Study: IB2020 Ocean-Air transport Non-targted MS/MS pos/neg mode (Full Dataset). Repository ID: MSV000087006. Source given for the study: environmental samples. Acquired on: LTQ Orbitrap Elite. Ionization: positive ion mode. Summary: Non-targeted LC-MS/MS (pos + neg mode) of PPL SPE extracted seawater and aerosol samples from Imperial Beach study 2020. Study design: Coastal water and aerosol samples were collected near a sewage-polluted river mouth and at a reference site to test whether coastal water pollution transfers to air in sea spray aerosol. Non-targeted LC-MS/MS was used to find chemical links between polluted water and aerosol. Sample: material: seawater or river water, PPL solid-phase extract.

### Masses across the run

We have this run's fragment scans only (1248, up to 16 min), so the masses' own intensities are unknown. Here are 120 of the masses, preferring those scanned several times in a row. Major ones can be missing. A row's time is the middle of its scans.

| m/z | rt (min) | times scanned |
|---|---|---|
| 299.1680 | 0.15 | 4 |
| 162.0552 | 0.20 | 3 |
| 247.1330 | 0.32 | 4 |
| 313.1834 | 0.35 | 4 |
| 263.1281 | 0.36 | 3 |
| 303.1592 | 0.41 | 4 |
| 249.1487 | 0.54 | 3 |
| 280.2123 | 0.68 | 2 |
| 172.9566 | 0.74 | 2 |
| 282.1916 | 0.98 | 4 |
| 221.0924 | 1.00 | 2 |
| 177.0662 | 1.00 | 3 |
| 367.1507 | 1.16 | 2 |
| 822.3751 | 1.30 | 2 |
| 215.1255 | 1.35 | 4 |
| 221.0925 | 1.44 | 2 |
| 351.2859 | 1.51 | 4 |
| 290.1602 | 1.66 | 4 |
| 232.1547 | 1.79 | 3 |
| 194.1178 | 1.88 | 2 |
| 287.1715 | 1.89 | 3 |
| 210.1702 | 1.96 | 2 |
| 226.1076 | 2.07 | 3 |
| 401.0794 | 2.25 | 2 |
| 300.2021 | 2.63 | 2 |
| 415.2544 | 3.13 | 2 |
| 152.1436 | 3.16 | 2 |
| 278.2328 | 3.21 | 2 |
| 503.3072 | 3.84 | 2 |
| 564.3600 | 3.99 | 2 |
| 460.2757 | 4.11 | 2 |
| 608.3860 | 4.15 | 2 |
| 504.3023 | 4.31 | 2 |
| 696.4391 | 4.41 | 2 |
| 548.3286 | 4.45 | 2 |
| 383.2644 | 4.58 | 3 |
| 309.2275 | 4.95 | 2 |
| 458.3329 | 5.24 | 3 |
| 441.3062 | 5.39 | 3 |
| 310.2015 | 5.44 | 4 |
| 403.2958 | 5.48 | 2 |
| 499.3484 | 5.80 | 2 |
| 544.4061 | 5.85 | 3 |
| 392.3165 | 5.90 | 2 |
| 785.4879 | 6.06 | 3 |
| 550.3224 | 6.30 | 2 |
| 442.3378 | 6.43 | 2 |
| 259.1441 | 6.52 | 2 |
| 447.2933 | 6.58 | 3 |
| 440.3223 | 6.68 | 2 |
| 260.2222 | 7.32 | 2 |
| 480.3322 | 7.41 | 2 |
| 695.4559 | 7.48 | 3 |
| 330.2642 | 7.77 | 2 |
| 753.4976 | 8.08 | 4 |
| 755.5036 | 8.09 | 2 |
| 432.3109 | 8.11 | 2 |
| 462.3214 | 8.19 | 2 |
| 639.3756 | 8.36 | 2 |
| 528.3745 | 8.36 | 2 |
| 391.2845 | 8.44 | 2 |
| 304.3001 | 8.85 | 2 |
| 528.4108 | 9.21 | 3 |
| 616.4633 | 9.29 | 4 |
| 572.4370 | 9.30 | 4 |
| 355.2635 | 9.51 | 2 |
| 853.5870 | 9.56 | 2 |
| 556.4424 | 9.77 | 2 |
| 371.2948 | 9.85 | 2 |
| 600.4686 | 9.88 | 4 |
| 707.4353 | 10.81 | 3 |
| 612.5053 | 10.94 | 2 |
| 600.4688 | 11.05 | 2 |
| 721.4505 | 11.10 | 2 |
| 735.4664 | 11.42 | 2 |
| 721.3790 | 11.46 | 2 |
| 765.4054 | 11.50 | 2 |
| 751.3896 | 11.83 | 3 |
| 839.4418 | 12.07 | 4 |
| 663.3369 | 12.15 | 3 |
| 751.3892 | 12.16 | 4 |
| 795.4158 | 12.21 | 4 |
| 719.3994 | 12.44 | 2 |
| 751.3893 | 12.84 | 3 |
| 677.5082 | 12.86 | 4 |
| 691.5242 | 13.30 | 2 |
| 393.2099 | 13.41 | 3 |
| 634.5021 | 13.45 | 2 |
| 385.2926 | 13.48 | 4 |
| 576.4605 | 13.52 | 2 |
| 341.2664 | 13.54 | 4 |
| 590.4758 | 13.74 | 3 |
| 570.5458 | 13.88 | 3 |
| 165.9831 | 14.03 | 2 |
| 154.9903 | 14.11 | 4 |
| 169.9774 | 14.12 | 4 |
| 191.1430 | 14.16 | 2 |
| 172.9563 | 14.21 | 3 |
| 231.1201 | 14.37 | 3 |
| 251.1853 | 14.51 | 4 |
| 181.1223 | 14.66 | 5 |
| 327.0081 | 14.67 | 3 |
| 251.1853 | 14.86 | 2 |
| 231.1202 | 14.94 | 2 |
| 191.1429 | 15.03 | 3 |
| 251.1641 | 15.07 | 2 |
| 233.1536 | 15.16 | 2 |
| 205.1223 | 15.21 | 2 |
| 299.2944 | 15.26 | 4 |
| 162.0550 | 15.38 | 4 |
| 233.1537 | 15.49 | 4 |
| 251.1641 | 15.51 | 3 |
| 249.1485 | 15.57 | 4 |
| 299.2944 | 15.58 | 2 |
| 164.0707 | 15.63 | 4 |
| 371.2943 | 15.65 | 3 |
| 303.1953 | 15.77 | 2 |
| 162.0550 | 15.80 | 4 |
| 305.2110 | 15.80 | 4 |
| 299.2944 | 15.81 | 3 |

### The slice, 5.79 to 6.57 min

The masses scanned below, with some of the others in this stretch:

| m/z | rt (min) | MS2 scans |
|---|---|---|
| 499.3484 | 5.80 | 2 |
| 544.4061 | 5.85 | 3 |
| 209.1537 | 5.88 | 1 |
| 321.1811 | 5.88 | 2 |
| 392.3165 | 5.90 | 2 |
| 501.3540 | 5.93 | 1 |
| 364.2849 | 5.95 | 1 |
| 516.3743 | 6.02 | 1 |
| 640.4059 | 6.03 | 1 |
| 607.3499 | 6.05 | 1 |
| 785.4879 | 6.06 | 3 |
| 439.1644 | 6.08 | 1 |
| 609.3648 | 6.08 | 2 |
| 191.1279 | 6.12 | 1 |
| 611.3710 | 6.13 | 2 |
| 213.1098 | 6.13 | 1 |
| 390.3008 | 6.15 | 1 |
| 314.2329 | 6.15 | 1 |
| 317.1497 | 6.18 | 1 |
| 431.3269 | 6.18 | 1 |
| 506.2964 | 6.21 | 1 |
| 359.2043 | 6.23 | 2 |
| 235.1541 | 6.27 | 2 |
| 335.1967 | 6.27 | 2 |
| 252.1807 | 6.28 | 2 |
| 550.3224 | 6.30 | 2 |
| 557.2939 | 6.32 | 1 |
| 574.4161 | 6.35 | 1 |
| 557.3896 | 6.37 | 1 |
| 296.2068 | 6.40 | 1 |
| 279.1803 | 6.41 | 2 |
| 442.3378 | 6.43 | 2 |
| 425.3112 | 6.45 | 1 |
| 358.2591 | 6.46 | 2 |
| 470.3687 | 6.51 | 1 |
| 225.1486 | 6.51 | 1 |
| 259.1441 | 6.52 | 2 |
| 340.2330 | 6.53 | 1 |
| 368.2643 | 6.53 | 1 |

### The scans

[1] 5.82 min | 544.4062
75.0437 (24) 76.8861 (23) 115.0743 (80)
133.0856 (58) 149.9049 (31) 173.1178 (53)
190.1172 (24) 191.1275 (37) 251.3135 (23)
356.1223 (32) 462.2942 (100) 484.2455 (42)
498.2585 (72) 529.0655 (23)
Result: Ion formula probably C26H58NO10+. This scan alone may not settle the call.

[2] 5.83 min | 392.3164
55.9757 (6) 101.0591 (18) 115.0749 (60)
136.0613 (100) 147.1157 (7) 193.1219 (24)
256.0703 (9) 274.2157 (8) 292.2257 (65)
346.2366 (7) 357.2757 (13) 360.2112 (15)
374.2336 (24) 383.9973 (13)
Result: Ion formula probably C24H42NO3+. (p = 0.86).
Peak assignments: m/z 292.2257 C18H30NO2+ (C6H12O lost); m/z 274.2157 C18H28NO+ (C6H14O2 lost); m/z 193.1219 C12H17O2+ (C12H25NO lost); m/z 147.1157 C11H15+; m/z 115.0749 C6H11O2+; m/z 101.0591 C5H9O2+

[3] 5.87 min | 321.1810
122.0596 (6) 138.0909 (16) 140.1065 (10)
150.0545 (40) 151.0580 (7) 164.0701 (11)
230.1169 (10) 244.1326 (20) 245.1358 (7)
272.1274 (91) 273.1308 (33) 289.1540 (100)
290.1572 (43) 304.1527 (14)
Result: Ion C17H25N2O4+, likely [M+H]+ of C17H24N2O4; structure open. (p = 0.86).
Peak assignments: m/z 304.1527 C17H22NO4+ (NH3 lost); m/z 289.1540 C16H21N2O3+ (CH4O lost); m/z 272.1274 C16H18NO3+; m/z 244.1326 C15H18NO2+ (C2H7NO2 lost); m/z 230.1169 C14H16NO2+ (C3H9NO2 lost); m/z 164.0701 C9H10NO2+ (C8H15NO2 lost); m/z 150.0545 C8H8NO2+ (C9H17NO2 lost); m/z 140.1065 C8H14NO+ (C9H11NO3 lost); m/z 138.0909 C8H12NO+ (C9H13NO3 lost); m/z 122.0596 C7H8NO+ (C10H17NO3 lost)

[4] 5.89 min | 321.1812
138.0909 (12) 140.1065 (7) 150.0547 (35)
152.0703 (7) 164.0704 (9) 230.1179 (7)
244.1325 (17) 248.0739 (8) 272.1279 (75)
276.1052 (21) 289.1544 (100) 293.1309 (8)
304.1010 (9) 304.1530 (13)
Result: Ion C17H25N2O4+, likely [M+H]+ of C17H24N2O4; structure open. (p = 0.84).
Peak assignments: m/z 304.1530 C17H22NO4+ (NH3 lost); m/z 289.1544 C16H21N2O3+ (CH4O lost); m/z 272.1279 C16H18NO3+; m/z 244.1325 C15H18NO2+ (C2H7NO2 lost); m/z 164.0704 C9H10NO2+ (C8H15NO2 lost); m/z 152.0703 C8H10NO2+ (C9H15NO2 lost); m/z 150.0547 C8H8NO2+ (C9H17NO2 lost); m/z 140.1065 C8H14NO+ (C9H11NO3 lost); m/z 138.0909 C8H12NO+ (C9H13NO3 lost)

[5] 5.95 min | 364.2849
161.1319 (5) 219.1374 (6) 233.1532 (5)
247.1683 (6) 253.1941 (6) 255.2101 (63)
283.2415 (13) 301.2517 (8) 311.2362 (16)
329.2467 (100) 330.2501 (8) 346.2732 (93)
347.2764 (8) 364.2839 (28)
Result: Ion formula C22H38NO3+; adduct and structure open. (p = 1.00). Likely class: Steroids and steroid derivatives.
Peak assignments: m/z 364.2839 C22H38NO3+ precursor; m/z 346.2732 C22H36NO2+ (H2O lost); m/z 329.2467 C22H33O2+ (H2O + NH3 lost); m/z 311.2362 C22H31O+ (2 H2O + NH3 lost); m/z 301.2517 C21H33O+ (CH5NO2 lost); m/z 283.2415 C21H31+; m/z 255.2101 C19H27+; m/z 253.1941 C19H25+; m/z 247.1683 C16H23O2+ (C6H15NO lost); m/z 233.1532 C15H21O2+ (C7H17NO lost); m/z 219.1374 C14H19O2+ (C8H19NO lost); m/z 161.1319 C12H17+

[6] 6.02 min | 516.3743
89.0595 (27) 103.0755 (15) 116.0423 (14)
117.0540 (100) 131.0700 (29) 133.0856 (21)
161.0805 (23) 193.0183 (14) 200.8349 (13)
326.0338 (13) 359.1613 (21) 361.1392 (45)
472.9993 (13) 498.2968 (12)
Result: Ion C24H54NO10+, likely [M+NH4]+ of C24H50O10; structure open. This scan alone may not settle the call. (p = 0.89).
Peak assignments: m/z 161.0805 C7H13O4+; m/z 133.0856 C6H13O3+; m/z 131.0700 C6H11O3+; m/z 117.0540 C5H9O3+; m/z 103.0755 C5H11O2+; m/z 89.0595 C4H9O2+

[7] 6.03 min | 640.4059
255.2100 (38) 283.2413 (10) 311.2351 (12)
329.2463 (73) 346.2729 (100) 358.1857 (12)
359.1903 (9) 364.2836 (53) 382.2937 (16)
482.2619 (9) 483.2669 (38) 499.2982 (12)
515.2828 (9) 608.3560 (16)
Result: Ion formula probably C34H58NO10+. (p = 0.86).
Peak assignments: m/z 515.2828 C26H43O10+ (C8H15N lost); m/z 382.2937 C22H40NO4+; m/z 364.2836 C22H38NO3+; m/z 359.1903 C14H31O10+; m/z 358.1857 C17H28NO7+; m/z 346.2729 C22H36NO2+; m/z 329.2463 C22H33O2+; m/z 311.2351 C22H31O+; m/z 283.2413 C21H31+; m/z 255.2100 C19H27+

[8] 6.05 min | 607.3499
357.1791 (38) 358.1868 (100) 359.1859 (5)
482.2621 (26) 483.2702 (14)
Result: Ion formula probably C34H47N4O6+. (p = 0.69).
Ranked candidates for C34H46N4O6 [M+H]+: CCC1=C(C)C(Cc2[nH]c(C=C3N=C(CC4NC(=O)C(C)C4CC)C(C)=C3CCC(=O)O)c(CCC(=O)OC)c2C)NC1=O (in silico): 0.14; CCC1=C(C)C(Cc2[nH]c(C=C3N=C(CC4NC(=O)C(C)C4CC)C(C)=C3CCC(=O)OC)c(CCC(=O)O)c2C)NC1=O (in silico): 0.03; other: 0.83
Peak assignments: m/z 483.2702 C27H37N3O5+•; m/z 482.2621 C27H36N3O5+ (C7H11NO lost); m/z 358.1868 C20H26N2O4+•; m/z 357.1791 C20H25N2O4+

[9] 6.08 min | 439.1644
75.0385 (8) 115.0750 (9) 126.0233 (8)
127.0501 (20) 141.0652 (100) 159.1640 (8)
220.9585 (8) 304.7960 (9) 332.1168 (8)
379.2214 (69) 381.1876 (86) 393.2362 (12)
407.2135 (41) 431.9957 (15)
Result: Ion formula probably C22H24ClN6O2+. This scan alone may not settle the call.

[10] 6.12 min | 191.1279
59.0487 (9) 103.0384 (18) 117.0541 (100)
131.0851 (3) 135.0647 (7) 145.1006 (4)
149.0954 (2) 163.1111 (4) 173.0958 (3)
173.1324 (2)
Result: Ion C9H19O4+, likely [M+H]+ of C9H18O4; structure open. (p = 0.95).
Peak assignments: m/z 135.0647 C5H11O4+ (C4H8 lost); m/z 117.0541 C5H9O3+ (C4H10O lost); m/z 103.0384 C4H7O3+ (C5H12O lost); m/z 59.0487 C3H7O+ (C6H12O3 lost)

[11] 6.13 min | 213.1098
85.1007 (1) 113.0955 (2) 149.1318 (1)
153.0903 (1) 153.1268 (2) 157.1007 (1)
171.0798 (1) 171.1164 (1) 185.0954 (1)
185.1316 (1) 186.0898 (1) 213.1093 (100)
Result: Elutes with scan 10, and the two masses fit one molecule, C9H18O4, as [M+H]+ there and [M+Na]+ here. So this ion is probably C9H18NaO4+.

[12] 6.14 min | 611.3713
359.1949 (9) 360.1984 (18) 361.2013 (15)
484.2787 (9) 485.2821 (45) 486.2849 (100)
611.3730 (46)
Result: Ion formula probably C34H49N4O6+. The selected precursor is its M+2 isotope peak. (p = 0.52)

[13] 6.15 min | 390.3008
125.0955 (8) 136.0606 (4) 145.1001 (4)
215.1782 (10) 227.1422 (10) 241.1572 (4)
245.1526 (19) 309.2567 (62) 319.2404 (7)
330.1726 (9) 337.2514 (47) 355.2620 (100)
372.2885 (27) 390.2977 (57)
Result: Ion formula C24H40NO3+; adduct and structure open. (p = 0.98). Likely class: Steroids and steroid derivatives.
Peak assignments: m/z 390.2977 C24H40NO3+ precursor; m/z 372.2885 C24H38NO2+ (H2O lost); m/z 355.2620 C24H35O2+ (H2O + NH3 lost); m/z 337.2514 C24H33O+ (2 H2O + NH3 lost); m/z 319.2404 C24H31+; m/z 309.2567 C23H33+; m/z 245.1526 C16H21O2+ (C8H19NO lost); m/z 215.1782 C16H23+ (C8H17NO3 lost); m/z 145.1001 C11H13+; m/z 125.0955 C8H13O+

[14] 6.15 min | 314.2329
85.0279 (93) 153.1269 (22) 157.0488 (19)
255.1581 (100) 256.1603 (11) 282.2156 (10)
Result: Candidate ion formulas, none certain: C17H32NO4+, score 0.90. If C17H32NO4+: assigned ions: 255.1581 C14H23O4+, 157.0488 C7H9O4+, 153.1269 C10H17O+, 85.0279 C4H5O2+. Mass differences fit C3H9N to 255.1581.

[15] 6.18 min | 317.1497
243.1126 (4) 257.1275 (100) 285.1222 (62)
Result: Ion C17H21N2O4+, likely [M+H]+ of C17H20N2O4; structure open. (p = 0.81).
Peak assignments: m/z 285.1222 C16H17N2O3+ (CH4O lost); m/z 257.1275 C15H17N2O2+ (C2H4O2 lost)

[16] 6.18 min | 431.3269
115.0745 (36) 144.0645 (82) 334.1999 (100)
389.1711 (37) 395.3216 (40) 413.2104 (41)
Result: Ion formula C26H43N2O3+; adduct and structure open. Another ion of the same compound would help confirm this.

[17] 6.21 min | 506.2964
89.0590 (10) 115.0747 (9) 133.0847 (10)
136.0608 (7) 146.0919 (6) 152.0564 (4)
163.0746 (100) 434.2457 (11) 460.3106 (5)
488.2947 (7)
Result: By mass alone: 146.0919 C5H12N3O2+, 136.0608 C5H6N5+, 115.0747 C6H11O2+, 89.0590 C4H9O2+.

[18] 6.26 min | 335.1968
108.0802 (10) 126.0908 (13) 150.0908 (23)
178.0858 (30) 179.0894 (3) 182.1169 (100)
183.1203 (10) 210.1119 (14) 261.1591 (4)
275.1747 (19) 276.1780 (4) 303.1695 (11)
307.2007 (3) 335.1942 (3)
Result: Ion C18H27N2O4+, likely [M+H]+ of C18H26N2O4; structure open. (p = 0.85).
Peak assignments: m/z 335.1942 C18H27N2O4+ precursor; m/z 303.1695 C17H23N2O3+ (CH4O lost); m/z 275.1747 C16H23N2O2+ (C2H4O2 lost); m/z 261.1591 C15H21N2O2+ (C3H6O2 lost); m/z 210.1119 C11H16NO3+ (C7H11NO lost); m/z 182.1169 C10H16NO2+ (C8H11NO2 lost); m/z 178.0858 C10H12NO2+ (C8H15NO2 lost); m/z 150.0908 C9H12NO+ (C9H15NO3 lost); m/z 126.0908 C7H12NO+; m/z 108.0802 C7H10N+

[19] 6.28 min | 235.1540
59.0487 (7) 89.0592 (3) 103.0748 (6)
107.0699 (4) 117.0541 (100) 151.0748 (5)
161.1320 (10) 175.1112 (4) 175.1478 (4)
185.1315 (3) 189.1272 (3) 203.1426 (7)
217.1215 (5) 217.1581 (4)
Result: [M+H]+ of C11H22O5; a weak lead is methyl 2-[2-(2-butoxyethoxy)ethoxy]acetate, CCCCOCCOCCOCC(=O)OC or something close to it. (p = 0.51).
Ranked candidates for C11H22O5 [M+H]+: methyl 2-[2-(2-butoxyethoxy)ethoxy]acetate, CCCCOCCOCCOCC(=O)OC: 0.38; other: 0.62
Peak assignments: m/z 151.0748 C9H11O2+; m/z 117.0541 C5H9O3+ (C6H14O2 lost); m/z 103.0748 C5H11O2+ (C6H12O3 lost); m/z 59.0487 C3H7O+ (C8H16O4 lost)

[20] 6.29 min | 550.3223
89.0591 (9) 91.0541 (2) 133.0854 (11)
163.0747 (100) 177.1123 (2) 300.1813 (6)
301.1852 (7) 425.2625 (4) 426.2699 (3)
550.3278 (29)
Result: Ion C26H48NO11+, likely [M+NH4]+ of C26H44O11; structure open. (p = 0.99). Likely class: Benzene and substituted derivatives.
Ranked candidates for C26H44O11 [M+NH4]+: O=C(Cc1ccccc1)OCCOCCOCCOCCOCCOCCOCCOCCOCCO (in silico): 0.21; other: 0.79
Peak assignments: m/z 163.0747 C10H11O2+; m/z 133.0854 C6H13O3+; m/z 89.0591 C4H9O2+

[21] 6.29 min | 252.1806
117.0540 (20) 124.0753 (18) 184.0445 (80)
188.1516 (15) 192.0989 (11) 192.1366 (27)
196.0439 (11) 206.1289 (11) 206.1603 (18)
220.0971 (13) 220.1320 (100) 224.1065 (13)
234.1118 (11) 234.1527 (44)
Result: Appears at about the same time as scan 19, and together they fit one molecule, C11H22O5, as [M+H]+ there and [M+NH4]+ here. So this ion is probably C11H26NO5+.

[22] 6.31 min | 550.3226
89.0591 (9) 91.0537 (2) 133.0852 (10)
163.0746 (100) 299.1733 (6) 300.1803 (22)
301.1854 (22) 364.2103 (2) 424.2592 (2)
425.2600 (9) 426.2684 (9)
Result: Ion formula C26H48NO11+; adduct and structure open. (p = 0.99).
Peak assignments: m/z 426.2684 C19H40NO9+ (C7H8O2 lost); m/z 300.1803 C15H26NO5+; m/z 163.0746 C10H11O2+; m/z 133.0852 C6H13O3+; m/z 89.0591 C4H9O2+

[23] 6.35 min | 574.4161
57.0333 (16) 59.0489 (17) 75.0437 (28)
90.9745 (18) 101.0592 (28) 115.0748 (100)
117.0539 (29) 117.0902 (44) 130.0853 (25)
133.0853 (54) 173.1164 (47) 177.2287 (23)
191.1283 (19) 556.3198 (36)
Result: Ion formula probably C27H60NO11+. (p = 0.78). Likely class: Organooxygen compounds. This scan alone may not settle the call.
Peak assignments: m/z 173.1164 C9H17O3+; m/z 133.0853 C6H13O3+; m/z 117.0902 C6H13O2+; m/z 117.0539 C5H9O3+; m/z 115.0748 C6H11O2+; m/z 101.0592 C5H9O2+; m/z 75.0437 C3H7O2+; m/z 59.0489 C3H7O+; m/z 57.0333 C3H5O+

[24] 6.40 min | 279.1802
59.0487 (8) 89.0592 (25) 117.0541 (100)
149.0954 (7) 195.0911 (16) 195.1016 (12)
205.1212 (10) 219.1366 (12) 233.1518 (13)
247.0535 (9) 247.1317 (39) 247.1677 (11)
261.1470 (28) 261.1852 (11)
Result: Ion formula C13H27O6+; adduct and structure open. This scan alone may not settle the call.

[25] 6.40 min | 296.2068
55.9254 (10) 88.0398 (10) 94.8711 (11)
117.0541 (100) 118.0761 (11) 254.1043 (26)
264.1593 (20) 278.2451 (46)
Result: Ion formula C13H30NO6+; adduct and structure open. This scan alone may not settle the call.

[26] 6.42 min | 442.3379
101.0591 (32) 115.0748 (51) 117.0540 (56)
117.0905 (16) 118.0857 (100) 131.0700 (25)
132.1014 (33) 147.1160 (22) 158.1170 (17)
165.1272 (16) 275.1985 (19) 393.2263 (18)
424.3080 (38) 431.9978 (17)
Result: Ion formula C21H48NO8+; adduct and structure open. This scan alone may not settle the call. (p = 0.94).
Peak assignments: m/z 165.1272 C11H17O+; m/z 158.1170 C8H16NO2+; m/z 147.1160 C11H15+; m/z 131.0700 C6H11O3+; m/z 117.0905 C6H13O2+; m/z 117.0540 C5H9O3+; m/z 115.0748 C6H11O2+; m/z 101.0591 C5H9O2+

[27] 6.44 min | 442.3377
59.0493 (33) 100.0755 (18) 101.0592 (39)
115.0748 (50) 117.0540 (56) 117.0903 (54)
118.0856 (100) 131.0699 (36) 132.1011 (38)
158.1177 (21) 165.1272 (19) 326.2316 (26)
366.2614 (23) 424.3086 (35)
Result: Ion formula C21H48NO8+; adduct and structure open. (p = 0.97). Likely class: Organooxygen compounds. This scan alone may not settle the call.
Peak assignments: m/z 326.2316 C18H32NO4+; m/z 165.1272 C11H17O+; m/z 158.1177 C8H16NO2+; m/z 131.0699 C6H11O3+; m/z 117.0903 C6H13O2+; m/z 117.0540 C5H9O3+; m/z 115.0748 C6H11O2+; m/z 101.0592 C5H9O2+; m/z 59.0493 C3H7O+

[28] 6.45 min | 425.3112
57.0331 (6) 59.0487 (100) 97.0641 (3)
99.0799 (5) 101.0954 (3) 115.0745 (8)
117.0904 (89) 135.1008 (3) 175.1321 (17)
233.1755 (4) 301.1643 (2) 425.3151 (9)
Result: PPG (7), C21H44O8, [M+H]+, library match (level 2). SMILES CC(O)COC(C)COC(C)COC(C)COC(C)COC(C)COC(C)CO. (Organic oxygen compounds / Organooxygen compounds).
Peak assignments: m/z 175.1321 C9H19O3+; m/z 117.0904 C6H13O2+; m/z 115.0745 C6H11O2+; m/z 99.0799 C6H11O+; m/z 59.0487 C3H7O+; m/z 57.0331 C3H5O+

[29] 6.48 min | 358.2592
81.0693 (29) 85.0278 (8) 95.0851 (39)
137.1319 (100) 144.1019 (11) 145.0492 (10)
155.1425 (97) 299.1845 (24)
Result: Ion C19H36NO5+, likely [M+H]+ of C19H35NO5; structure open. (p = 0.85).
Peak assignments: m/z 299.1845 C16H27O5+ (C3H9N lost); m/z 155.1425 C10H19O+; m/z 145.0492 C6H9O4+; m/z 144.1019 C7H14NO2+; m/z 137.1319 C10H17+; m/z 95.0851 C7H11+; m/z 85.0278 C4H5O2+; m/z 81.0693 C6H9+

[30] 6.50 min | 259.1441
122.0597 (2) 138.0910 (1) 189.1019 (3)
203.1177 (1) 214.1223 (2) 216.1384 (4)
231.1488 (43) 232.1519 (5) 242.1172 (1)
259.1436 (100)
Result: Ion formula C15H19N2O2+; adduct and structure open. (p = 1.00).
Peak assignments: m/z 259.1436 C15H19N2O2+ precursor; m/z 231.1488 C14H19N2O+ (CO lost); m/z 216.1384 C14H18NO+ (HNCO lost); m/z 214.1223 C14H16NO+ (CH3NO lost); m/z 189.1019 C11H13N2O+ (C4H6O lost); m/z 122.0597 C7H8NO+ (C8H11NO lost)

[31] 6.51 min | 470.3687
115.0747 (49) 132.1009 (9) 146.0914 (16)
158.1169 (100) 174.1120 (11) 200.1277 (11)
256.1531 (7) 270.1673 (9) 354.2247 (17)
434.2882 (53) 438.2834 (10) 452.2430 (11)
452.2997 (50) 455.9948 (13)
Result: Ion formula C23H52NO8+; adduct and structure open. This scan alone may not settle the call. (p = 0.95).
Peak assignments: m/z 256.1531 C13H22NO4+; m/z 200.1277 C10H18NO3+; m/z 174.1120 C8H16NO3+; m/z 158.1169 C8H16NO2+; m/z 115.0747 C6H11O2+

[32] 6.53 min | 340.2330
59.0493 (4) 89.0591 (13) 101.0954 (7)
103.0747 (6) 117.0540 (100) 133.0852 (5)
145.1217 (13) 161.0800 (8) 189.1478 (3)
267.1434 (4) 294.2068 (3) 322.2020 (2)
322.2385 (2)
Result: [M+NH4]+ of C15H30O7, probably CCCCOCCOCCOCCOCCOCC(=O)OC. (p = 0.73). Likely class: Carboxylic acids and derivatives.
Ranked candidates for C15H30O7 [M+NH4]+: CCCCOCCOCCOCCOCCOCC(=O)OC: 0.73; other: 0.27
Peak assignments: m/z 161.0800 C7H13O4+; m/z 145.1217 C8H17O2+ (C7H17NO5 lost); m/z 133.0852 C6H13O3+; m/z 117.0540 C5H9O3+; m/z 103.0747 C5H11O2+; m/z 101.0954 C6H13O+; m/z 89.0591 C4H9O2+

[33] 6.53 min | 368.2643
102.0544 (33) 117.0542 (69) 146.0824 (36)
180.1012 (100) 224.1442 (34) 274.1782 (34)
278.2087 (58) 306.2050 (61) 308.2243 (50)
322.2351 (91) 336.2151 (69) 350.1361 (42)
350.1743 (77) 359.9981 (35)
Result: Ion formula C17H38NO7+; adduct and structure open. This scan alone may not settle the call.

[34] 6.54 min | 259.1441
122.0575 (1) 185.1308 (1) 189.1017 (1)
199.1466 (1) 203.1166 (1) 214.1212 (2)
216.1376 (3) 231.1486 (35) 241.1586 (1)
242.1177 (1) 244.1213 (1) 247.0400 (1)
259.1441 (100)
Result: Ion formula probably C15H19N2O2+. (p = 0.73).
Peak assignments: m/z 259.1441 C15H19N2O2+ precursor; m/z 231.1486 C14H19N2O+ (CO lost); m/z 216.1376 C14H18NO+ (HNCO lost); m/z 214.1212 C14H16NO+ (CH3NO lost); m/z 189.1017 C11H13N2O+ (C4H6O lost)

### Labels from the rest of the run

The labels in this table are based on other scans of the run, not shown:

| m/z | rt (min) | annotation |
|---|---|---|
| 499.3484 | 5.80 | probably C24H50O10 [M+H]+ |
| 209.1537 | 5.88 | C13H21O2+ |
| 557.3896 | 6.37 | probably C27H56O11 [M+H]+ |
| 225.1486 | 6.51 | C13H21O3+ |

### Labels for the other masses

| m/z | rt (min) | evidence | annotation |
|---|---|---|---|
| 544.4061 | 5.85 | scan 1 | tentatively C26H58NO10+ |
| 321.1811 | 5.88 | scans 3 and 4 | probably C17H24N2O4 [M+H]+ |
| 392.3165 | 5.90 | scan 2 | tentatively C24H42NO3+ |
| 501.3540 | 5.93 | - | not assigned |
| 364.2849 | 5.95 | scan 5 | C22H38NO3+ |
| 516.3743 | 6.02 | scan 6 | probably C24H50O10 [M+NH4]+ |
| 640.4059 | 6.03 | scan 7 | tentatively C34H58NO10+ |
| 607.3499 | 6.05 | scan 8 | tentatively C34H47N4O6+ |
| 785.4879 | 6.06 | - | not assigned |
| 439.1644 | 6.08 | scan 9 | tentatively C22H24ClN6O2+ |
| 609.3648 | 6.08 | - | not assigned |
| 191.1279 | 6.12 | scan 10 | probably C9H18O4 [M+H]+ |
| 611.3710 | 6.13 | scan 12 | perhaps an isotope peak of C34H49N4O6+ |
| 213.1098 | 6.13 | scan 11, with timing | probably [M+Na]+ of the molecule that gives 191.1279 (C9H18O4) |
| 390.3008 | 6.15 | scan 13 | C24H40NO3+ |
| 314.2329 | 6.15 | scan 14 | not assigned |
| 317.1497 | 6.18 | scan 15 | probably C17H20N2O4 [M+H]+ |
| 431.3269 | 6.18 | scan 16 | probably C26H43N2O3+ |
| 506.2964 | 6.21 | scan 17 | not assigned |
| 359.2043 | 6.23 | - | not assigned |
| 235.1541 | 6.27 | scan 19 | tentatively methyl 2-[2-(2-butoxyethoxy)ethoxy]acetate or an isomer, C11H22O5 [M+H]+, usually a lab contaminant |
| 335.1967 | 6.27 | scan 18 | probably C18H26N2O4 [M+H]+ |
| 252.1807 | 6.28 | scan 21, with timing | probably [M+NH4]+ of the molecule that gives 235.1541 (tentatively methyl 2-[2-(2-butoxyethoxy)ethoxy]acetate or an isomer), usually a lab contaminant |
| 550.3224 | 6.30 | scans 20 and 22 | probably C26H44O11 [M+NH4]+ |
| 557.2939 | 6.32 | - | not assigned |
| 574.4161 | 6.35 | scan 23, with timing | probably [M+NH4]+ of the molecule that gives 557.3896 (C27H56O11) |
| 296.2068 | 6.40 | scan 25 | probably C13H30NO6+ |
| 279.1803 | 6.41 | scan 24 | probably C13H27O6+ |
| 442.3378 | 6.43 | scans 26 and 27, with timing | probably [M+NH4]+ of the molecule that gives 425.3112 (putatively PPG (7)), usually a lab contaminant |
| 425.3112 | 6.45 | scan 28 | putatively PPG (7), C21H44O8 [M+H]+, usually a lab contaminant |
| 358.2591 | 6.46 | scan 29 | probably C19H35NO5 [M+H]+ |
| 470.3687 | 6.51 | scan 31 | probably C23H52NO8+ |
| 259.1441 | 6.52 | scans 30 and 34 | C15H19N2O2+ |
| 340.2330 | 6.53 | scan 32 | likely CCCCOCCOCCOCCOCCOCC(=O)OC, C15H30O7 [M+NH4]+, usually a lab contaminant |
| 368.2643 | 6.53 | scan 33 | probably C17H38NO7+ |

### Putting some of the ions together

- At 6.12 min, 2 masses probably come from one molecule, C9H18O4: 191.1279 [M+H]+ and 213.1098 [M+Na]+.
- At 6.27 min, 2 masses probably come from one molecule, tentatively methyl 2-[2-(2-butoxyethoxy)ethoxy]acetate or an isomer (C11H22O5), usually a lab contaminant: 235.1541 [M+H]+ and 252.1807 [M+NH4]+.
- At 6.37 min, 2 masses probably come from one molecule, C27H56O11: 557.3896 [M+H]+ and 574.4161 [M+NH4]+.
- At 6.45 min, 2 masses probably come from one molecule, putatively PPG (7) (C21H44O8), usually a lab contaminant: 425.3112 [M+H]+ and 442.3378 [M+NH4]+.